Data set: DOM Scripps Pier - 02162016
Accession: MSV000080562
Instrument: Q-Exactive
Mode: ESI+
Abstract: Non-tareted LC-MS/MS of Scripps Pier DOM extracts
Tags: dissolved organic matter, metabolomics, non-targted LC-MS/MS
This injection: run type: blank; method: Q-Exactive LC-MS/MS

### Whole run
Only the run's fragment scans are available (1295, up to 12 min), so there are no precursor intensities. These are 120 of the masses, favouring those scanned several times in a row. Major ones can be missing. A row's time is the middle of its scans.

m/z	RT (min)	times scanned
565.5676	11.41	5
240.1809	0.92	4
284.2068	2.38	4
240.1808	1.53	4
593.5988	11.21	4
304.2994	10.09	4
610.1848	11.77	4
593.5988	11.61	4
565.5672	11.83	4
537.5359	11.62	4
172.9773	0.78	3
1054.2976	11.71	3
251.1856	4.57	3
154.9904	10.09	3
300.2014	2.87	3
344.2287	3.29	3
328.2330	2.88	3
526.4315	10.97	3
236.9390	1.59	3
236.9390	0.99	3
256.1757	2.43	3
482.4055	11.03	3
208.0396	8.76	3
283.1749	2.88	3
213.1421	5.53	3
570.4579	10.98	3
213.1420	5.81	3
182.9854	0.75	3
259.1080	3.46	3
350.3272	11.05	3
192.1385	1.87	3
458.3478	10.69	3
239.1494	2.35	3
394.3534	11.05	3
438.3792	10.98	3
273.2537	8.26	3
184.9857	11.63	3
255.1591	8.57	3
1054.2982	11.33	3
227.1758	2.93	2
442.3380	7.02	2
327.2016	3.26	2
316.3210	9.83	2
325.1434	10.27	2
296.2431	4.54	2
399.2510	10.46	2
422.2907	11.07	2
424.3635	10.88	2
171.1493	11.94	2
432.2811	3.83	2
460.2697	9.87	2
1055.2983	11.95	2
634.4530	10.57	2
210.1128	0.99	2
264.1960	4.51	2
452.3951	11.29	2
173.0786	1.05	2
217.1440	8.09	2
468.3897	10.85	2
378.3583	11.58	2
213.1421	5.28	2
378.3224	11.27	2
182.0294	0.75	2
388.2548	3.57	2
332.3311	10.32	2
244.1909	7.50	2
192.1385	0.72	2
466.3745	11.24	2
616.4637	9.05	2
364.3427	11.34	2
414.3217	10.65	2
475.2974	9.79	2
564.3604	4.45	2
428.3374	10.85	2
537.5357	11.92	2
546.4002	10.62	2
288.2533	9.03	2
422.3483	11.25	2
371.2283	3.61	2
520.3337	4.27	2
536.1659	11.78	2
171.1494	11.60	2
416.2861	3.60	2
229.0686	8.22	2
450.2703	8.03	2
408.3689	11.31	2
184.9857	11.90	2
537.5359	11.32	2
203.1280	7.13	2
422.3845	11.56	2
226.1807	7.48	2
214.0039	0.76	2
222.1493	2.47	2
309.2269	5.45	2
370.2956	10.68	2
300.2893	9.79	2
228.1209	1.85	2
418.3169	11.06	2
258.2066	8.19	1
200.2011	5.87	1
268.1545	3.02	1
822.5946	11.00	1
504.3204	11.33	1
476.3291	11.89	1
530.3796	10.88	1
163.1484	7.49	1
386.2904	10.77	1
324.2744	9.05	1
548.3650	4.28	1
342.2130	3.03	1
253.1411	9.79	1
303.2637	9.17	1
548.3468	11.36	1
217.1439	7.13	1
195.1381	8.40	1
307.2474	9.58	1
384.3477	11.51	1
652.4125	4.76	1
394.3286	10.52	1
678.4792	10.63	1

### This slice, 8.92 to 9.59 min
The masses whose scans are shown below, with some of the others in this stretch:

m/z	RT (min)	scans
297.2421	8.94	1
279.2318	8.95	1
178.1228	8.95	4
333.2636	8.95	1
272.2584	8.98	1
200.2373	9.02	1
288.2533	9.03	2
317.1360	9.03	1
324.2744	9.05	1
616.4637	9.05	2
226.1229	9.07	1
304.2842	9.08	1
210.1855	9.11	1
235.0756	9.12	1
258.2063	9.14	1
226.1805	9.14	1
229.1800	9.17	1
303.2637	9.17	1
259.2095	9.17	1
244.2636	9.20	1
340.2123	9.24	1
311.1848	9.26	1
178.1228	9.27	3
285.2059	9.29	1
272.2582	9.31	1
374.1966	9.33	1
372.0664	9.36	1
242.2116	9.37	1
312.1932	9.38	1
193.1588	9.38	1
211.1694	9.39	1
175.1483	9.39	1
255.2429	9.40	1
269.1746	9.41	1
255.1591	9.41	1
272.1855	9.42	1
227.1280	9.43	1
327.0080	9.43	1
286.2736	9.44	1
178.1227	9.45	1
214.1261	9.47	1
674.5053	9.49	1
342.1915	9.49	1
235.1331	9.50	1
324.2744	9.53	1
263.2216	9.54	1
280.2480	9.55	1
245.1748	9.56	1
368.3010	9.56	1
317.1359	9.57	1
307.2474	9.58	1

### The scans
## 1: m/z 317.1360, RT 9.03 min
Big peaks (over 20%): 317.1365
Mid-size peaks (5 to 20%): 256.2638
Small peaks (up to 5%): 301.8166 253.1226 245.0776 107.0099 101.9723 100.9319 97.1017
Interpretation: Ion formula C16H22NaO5+; adduct and structure open. Another ion of the same compound would help confirm this.

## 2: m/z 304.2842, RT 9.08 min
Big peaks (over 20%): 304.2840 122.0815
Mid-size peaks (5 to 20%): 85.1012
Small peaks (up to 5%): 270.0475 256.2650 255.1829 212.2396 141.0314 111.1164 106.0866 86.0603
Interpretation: Ion formula probably C17H38NO3+. This scan alone may not settle the call. Confidence 0.71.
Annotated peaks:
- 304.2840: precursor
- 256.2650: C16H34NO+ loss of CH4O2
- 122.0815: C4H12NO3+
- 111.1164: C8H15+
- 106.0866: C4H12NO2+
- 86.0603: C4H8NO+
- 85.1012: C6H13+

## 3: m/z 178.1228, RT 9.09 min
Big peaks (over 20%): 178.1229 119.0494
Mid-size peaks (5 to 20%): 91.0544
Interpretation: Ion formula C11H16NO+; adduct and structure open. Confidence 1.00.
Annotated peaks:
- 178.1229: precursor
- 119.0494: C8H7O+ loss of C3H9N
- 91.0544: C7H7+ loss of C4H9NO

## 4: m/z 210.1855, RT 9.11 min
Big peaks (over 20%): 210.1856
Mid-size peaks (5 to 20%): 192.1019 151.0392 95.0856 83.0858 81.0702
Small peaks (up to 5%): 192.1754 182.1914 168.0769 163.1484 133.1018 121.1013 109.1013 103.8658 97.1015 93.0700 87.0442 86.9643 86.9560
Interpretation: Ion formula C13H24NO+; adduct and structure open. Confidence 1.00.
Annotated peaks:
- 210.1856: precursor
- 192.1754: C13H22N+ loss of H2O
- 182.1914: C12H24N+ loss of CO
- 163.1484: C12H19+ loss of CH5NO
- 133.1018: C10H13+
- 121.1013: C9H13+ loss of C4H11NO
- 109.1013: C8H13+
- 97.1015: C7H13+
- 95.0856: C7H11+
- 93.0700: C7H9+
- 83.0858: C6H11+
- 81.0702: C6H9+

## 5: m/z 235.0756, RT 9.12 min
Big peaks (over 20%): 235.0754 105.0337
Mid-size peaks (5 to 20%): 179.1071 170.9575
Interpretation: Ion formula probably C16H11O2+. Confidence 0.80.
Annotated peaks:
- 235.0754: precursor
- 105.0337: C7H5O+

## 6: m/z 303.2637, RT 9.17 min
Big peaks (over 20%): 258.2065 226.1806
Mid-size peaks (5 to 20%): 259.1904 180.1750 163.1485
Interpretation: Ion formula probably C16H35N2O3+. Confidence 0.60.
Annotated peaks:
- 258.2065: C14H28NO3+ loss of C2H7N
- 226.1806: C13H24NO2+
- 163.1485: C12H19+

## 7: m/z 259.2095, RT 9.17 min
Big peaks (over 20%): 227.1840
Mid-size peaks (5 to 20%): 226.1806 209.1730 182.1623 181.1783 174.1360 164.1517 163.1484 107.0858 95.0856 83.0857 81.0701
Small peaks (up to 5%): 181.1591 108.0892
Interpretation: Ion formula C14H28NO3+; adduct and structure open. What was isolated is the M+1 isotope of that ion.

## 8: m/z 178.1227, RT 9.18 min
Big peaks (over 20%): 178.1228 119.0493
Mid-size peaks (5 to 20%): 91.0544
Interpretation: Ion formula C11H16NO+; adduct and structure open. Confidence 1.00.
Annotated peaks:
- 178.1228: precursor
- 119.0493: C8H7O+ loss of C3H9N
- 91.0544: C7H7+ loss of C4H9NO

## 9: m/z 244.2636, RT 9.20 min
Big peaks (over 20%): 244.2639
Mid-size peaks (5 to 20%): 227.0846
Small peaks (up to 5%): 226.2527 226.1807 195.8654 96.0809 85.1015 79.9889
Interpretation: Neutral losses: H2O to 226.2527. Low-mass fragments fit 85.1015 C6H13+.

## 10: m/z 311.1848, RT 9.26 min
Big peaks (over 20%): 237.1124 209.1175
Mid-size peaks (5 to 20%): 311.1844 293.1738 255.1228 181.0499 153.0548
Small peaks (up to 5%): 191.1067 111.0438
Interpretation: Likely formula C17H26O5 ([M+H]+, ion C17H27O5+). Confidence 0.83.
Annotated peaks:
- 311.1844: precursor
- 293.1738: C17H25O4+ loss of H2O
- 255.1228: C13H19O5+ loss of C4H8
- 237.1124: C13H17O4+ loss of C4H10O
- 209.1175: C12H17O3+
- 191.1067: C12H15O2+
- 181.0499: C9H9O4+
- 153.0548: C8H9O3+
- 111.0438: C6H7O2+

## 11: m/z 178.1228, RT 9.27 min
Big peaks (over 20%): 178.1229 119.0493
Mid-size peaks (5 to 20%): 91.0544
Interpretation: Ion formula C11H16NO+; adduct and structure open. Confidence 1.00.
Annotated peaks:
- 178.1229: precursor
- 119.0493: C8H7O+ loss of C3H9N
- 91.0544: C7H7+ loss of C4H9NO

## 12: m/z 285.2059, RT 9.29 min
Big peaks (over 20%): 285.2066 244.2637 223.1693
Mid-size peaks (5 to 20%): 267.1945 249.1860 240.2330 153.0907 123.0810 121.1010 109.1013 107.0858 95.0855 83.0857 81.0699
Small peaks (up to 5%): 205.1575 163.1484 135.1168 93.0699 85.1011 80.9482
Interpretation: Ion formula probably C16H29O4+. Some main peaks are unassigned, so the spectrum may be mixed.

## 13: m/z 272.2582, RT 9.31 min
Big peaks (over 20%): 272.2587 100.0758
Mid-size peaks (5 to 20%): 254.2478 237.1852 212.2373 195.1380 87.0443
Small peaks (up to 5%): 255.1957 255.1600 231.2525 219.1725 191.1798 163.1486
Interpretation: Likely formula C16H33NO2 ([M+H]+, ion C16H34NO2+). Confidence 0.84.
Annotated peaks:
- 272.2587: precursor
- 254.2478: C16H32NO+ loss of H2O
- 212.2373: C14H30N+ loss of C2H4O2
- 191.1798: C14H23+
- 100.0758: C5H10NO+
- 87.0443: C4H7O2+

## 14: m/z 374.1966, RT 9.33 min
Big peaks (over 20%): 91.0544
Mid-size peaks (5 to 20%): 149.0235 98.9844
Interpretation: Ion formula probably C21H28NO5+. Confidence 0.81.
Annotated peaks:
- 149.0235: C8H5O3+
- 91.0544: C7H7+

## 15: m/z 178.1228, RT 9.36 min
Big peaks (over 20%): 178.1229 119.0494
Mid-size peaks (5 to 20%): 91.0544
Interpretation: Ion formula C11H16NO+; adduct and structure open. Confidence 1.00.
Annotated peaks:
- 178.1229: precursor
- 119.0494: C8H7O+ loss of C3H9N
- 91.0544: C7H7+ loss of C4H9NO

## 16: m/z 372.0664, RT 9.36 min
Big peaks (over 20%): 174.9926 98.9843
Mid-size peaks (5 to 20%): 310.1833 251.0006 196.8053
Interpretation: Tentative formulas, best first: C9H20NNaO11P+ 0.09.

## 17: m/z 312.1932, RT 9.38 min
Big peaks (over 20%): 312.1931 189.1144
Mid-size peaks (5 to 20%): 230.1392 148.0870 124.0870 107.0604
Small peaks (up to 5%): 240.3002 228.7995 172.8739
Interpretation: Ion formula probably C16H22N7+. Confidence 0.52.
Annotated peaks:
- 312.1931: precursor
- 189.1144: C10H13N4+
- 148.0870: C8H10N3+
- 124.0870: C6H10N3+
- 107.0604: C6H7N2+

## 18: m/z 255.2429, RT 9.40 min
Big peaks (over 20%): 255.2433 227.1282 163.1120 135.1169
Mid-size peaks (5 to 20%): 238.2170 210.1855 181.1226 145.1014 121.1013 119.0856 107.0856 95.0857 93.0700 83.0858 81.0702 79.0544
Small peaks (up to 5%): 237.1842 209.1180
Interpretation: Ion formula probably C15H31N2O+. The call may need more than this one scan. Some main peaks are unassigned, so the spectrum may be mixed.

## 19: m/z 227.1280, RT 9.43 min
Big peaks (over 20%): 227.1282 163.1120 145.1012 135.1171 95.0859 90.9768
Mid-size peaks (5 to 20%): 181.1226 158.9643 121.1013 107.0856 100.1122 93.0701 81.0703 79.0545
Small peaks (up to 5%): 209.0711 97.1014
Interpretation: Likely formula C12H18O4 ([M+H]+, ion C12H19O4+). Confidence 0.81.
Annotated peaks:
- 227.1282: precursor
- 181.1226: C11H17O2+ loss of CH2O2
- 163.1120: C11H15O+ loss of CH2O2 + H2O
- 145.1012: C11H13+
- 135.1171: C10H15+ loss of C2H4O4
- 121.1013: C9H13+
- 107.0856: C8H11+
- 97.1014: C7H13+
- 95.0859: C7H11+
- 93.0701: C7H9+
- 81.0703: C6H9+
- 79.0545: C6H7+

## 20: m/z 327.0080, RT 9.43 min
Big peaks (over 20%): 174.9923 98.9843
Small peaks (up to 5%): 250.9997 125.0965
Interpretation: Ion formula probably C9H19Cl3O4P+. Confidence 0.80.
Annotated peaks:
- 125.0965: C8H13O+
Structure candidates for C9H18Cl3O4P [M+H]+, most likely first:
- 0.38 Tris(2-chloropropyl) phosphate, CC(Cl)COP(=O)(OCC(C)Cl)OCC(C)Cl
- 0.17 Tris(1-chloro-2-propyl)phosphate, CC(CCl)OP(=O)(OC(C)CCl)OC(C)CCl
- 0.06 bis(1-chloropropan-2-yl) 2-chloropropyl phosphate, CC(Cl)COP(=O)(OC(C)CCl)OC(C)CCl
- 0.04 1-chloropropan-2-yl bis(2-chloropropyl) phosphate, CC(Cl)COP(=O)(OCC(C)Cl)OC(C)CCl
- 0.04 Tris(3-chloropropyl) phosphate, O=P(OCCCCl)(OCCCCl)OCCCCl
- 0.31 something else

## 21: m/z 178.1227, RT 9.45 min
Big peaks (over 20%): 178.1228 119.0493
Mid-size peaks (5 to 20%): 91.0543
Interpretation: Ion formula C11H16NO+; adduct and structure open. Confidence 1.00.
Annotated peaks:
- 178.1228: precursor
- 119.0493: C8H7O+ loss of C3H9N
- 91.0543: C7H7+ loss of C4H9NO

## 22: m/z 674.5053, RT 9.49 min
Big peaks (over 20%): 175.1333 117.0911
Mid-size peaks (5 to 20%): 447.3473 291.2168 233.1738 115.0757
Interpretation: Likely PPG (11), CC(O)COC(C)COC(C)COC(C)COC(C)COC(C)COC(C)COC(C)COC(C)COC(C)COC(C)CO (C33H68O12, [M+NH4]+). Confidence 0.71. Class: Organooxygen compounds.
Annotated peaks:
- 291.2168: C15H31O5+
- 175.1333: C9H19O3+
- 117.0911: C6H13O2+
- 115.0757: C6H11O2+
Structure candidates for C33H68O12 [M+NH4]+, most likely first:
- 0.71 PPG (11), CC(O)COC(C)COC(C)COC(C)COC(C)COC(C)COC(C)COC(C)COC(C)COC(C)COC(C)CO
- 0.29 something else

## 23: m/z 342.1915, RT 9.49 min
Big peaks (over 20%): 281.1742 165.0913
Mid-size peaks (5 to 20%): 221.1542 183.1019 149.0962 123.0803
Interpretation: Ion formula probably C17H28NO6+. Confidence 0.57.
Annotated peaks:
- 281.1742: C16H25O4+ loss of CH3NO2
- 221.1542: C14H21O2+
- 183.1019: C10H15O3+
- 165.0913: C10H13O2+
- 149.0962: C10H13O+
- 123.0803: C8H11O+

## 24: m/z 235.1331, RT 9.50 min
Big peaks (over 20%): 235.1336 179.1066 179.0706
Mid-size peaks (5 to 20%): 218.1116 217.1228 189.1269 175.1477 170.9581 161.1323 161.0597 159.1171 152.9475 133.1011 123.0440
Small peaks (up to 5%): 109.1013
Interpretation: Ion formula C14H19O3+; adduct and structure open. This scan alone may not settle the call. Confidence 0.97.
Annotated peaks:
- 235.1336: precursor
- 217.1228: C14H17O2+ loss of H2O
- 189.1269: C13H17O+ loss of CH2O2
- 179.1066: C11H15O2+ loss of C3H4O
- 179.0706: C10H11O3+ loss of C4H8
- 161.1323: C12H17+ loss of C2H2O3
- 161.0597: C10H9O2+ loss of C4H10O
- 159.1171: C12H15+ loss of C2H4O3
- 133.1011: C10H13+
- 123.0440: C7H7O2+
- 109.1013: C8H13+

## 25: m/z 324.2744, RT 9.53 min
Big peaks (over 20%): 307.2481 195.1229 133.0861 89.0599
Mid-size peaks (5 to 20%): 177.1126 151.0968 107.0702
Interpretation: Likely CCCCCCCCOCCOCCOCCOCCO (C16H34O5, [M+NH4]+). Confidence 0.72. Class: Organooxygen compounds.
Annotated peaks:
- 307.2481: C16H35O5+ loss of NH3
- 195.1229: C8H19O5+
- 177.1126: C8H17O4+
- 151.0968: C6H15O4+
- 133.0861: C6H13O3+
- 107.0702: C4H11O3+
- 89.0599: C4H9O2+
Structure candidates for C16H34O5 [M+NH4]+, most likely first:
- 0.72 CCCCCCCCOCCOCCOCCOCCO
- 0.28 something else

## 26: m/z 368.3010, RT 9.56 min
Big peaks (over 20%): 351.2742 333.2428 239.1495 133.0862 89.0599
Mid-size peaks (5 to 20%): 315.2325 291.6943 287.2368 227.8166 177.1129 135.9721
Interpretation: [M+NH4]+ of C18H38O6; best candidate, uncertain: 3,6,9,12,15-Pentaoxatricosan-1-ol, CCCCCCCCOCCOCCOCCOCCOCCO. Confidence 0.69. Class: Organooxygen compounds.
Annotated peaks:
- 351.2742: C18H39O6+ loss of NH3
- 239.1495: C10H23O6+
- 177.1129: C8H17O4+
- 133.0862: C6H13O3+
- 89.0599: C4H9O2+
Structure candidates for C18H38O6 [M+NH4]+, most likely first:
- 0.69 3,6,9,12,15-Pentaoxatricosan-1-ol, CCCCCCCCOCCOCCOCCOCCOCCO
- 0.31 something else

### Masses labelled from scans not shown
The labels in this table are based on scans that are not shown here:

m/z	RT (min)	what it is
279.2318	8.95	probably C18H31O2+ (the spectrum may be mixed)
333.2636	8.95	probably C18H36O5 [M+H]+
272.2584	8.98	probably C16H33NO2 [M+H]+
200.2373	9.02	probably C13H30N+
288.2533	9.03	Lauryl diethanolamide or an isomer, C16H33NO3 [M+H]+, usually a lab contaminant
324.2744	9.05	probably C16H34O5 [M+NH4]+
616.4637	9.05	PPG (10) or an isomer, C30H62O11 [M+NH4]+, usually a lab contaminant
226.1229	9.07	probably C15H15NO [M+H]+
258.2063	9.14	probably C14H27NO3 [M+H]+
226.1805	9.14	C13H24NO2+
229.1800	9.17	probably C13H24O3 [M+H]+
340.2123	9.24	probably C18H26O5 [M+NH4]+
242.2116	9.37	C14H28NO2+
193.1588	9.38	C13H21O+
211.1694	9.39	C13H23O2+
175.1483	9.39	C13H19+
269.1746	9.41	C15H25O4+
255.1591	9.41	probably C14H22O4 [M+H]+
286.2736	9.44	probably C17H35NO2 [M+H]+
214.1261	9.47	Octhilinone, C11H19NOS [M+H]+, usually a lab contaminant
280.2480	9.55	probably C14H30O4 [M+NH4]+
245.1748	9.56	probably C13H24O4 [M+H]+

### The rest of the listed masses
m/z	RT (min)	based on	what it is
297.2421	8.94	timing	probably [M+H-2H2O]+ of the molecule that gives 333.2636 (C18H36O5)
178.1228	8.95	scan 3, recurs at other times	C11H16NO+ (perhaps background, or a peak's tail)
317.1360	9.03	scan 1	probably C16H22NaO5+
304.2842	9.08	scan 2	tentatively C17H38NO3+
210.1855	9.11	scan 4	C13H24NO+
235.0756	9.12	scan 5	tentatively C16H11O2+
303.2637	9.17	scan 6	tentatively C16H35N2O3+
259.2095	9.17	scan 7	perhaps an isotope peak of C14H28NO3+
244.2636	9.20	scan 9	unknown
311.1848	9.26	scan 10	probably C17H26O5 [M+H]+
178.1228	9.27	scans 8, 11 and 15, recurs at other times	C11H16NO+ (perhaps background, or a peak's tail)
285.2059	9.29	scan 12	tentatively C16H29O4+ (the spectrum may be mixed)
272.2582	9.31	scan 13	probably C16H33NO2 [M+H]+
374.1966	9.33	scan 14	tentatively C21H28NO5+
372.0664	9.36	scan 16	unknown
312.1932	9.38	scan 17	tentatively C16H22N7+
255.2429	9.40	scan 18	tentatively C15H31N2O+ (the spectrum may be mixed)
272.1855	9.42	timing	probably [M+NH4]+ of the molecule that gives 255.1591 (C14H22O4)
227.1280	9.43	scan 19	probably C12H18O4 [M+H]+
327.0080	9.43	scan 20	tentatively C9H19Cl3O4P+
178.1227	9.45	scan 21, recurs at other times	C11H16NO+ (perhaps background, or a peak's tail)
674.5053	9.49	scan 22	likely PPG (11), C33H68O12 [M+NH4]+, usually a lab contaminant
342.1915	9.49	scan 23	tentatively C17H28NO6+
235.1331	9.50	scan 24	probably C14H19O3+
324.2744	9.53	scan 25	likely CCCCCCCCOCCOCCOCCOCCO, C16H34O5 [M+NH4]+, usually a lab contaminant
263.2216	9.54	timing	probably [M+H]+ of the molecule that gives 280.2480 (C14H30O4)
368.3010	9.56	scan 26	tentatively 3,6,9,12,15-Pentaoxatricosan-1-ol, C18H38O6 [M+NH4]+, usually a lab contaminant
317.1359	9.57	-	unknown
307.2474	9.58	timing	probably [M+H]+ of the molecule that gives 324.2744 (likely CCCCCCCCOCCOCCOCCOCCO), usually a lab contaminant

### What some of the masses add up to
- At 8.95 min, 2 masses probably come from one molecule, C18H36O5: 333.2636 [M+H]+ and 297.2421 [M+H-2H2O]+.
- At 9.41 min, 2 masses probably come from one molecule, C14H22O4: 255.1591 [M+H]+ and 272.1855 [M+NH4]+.
- At 9.53 min, 2 masses probably come from one molecule, likely CCCCCCCCOCCOCCOCCOCCO (C16H34O5), usually a lab contaminant: 324.2744 [M+NH4]+ and 307.2474 [M+H]+.
- At 9.55 min, 2 masses probably come from one molecule, C14H30O4: 280.2480 [M+NH4]+ and 263.2216 [M+H]+.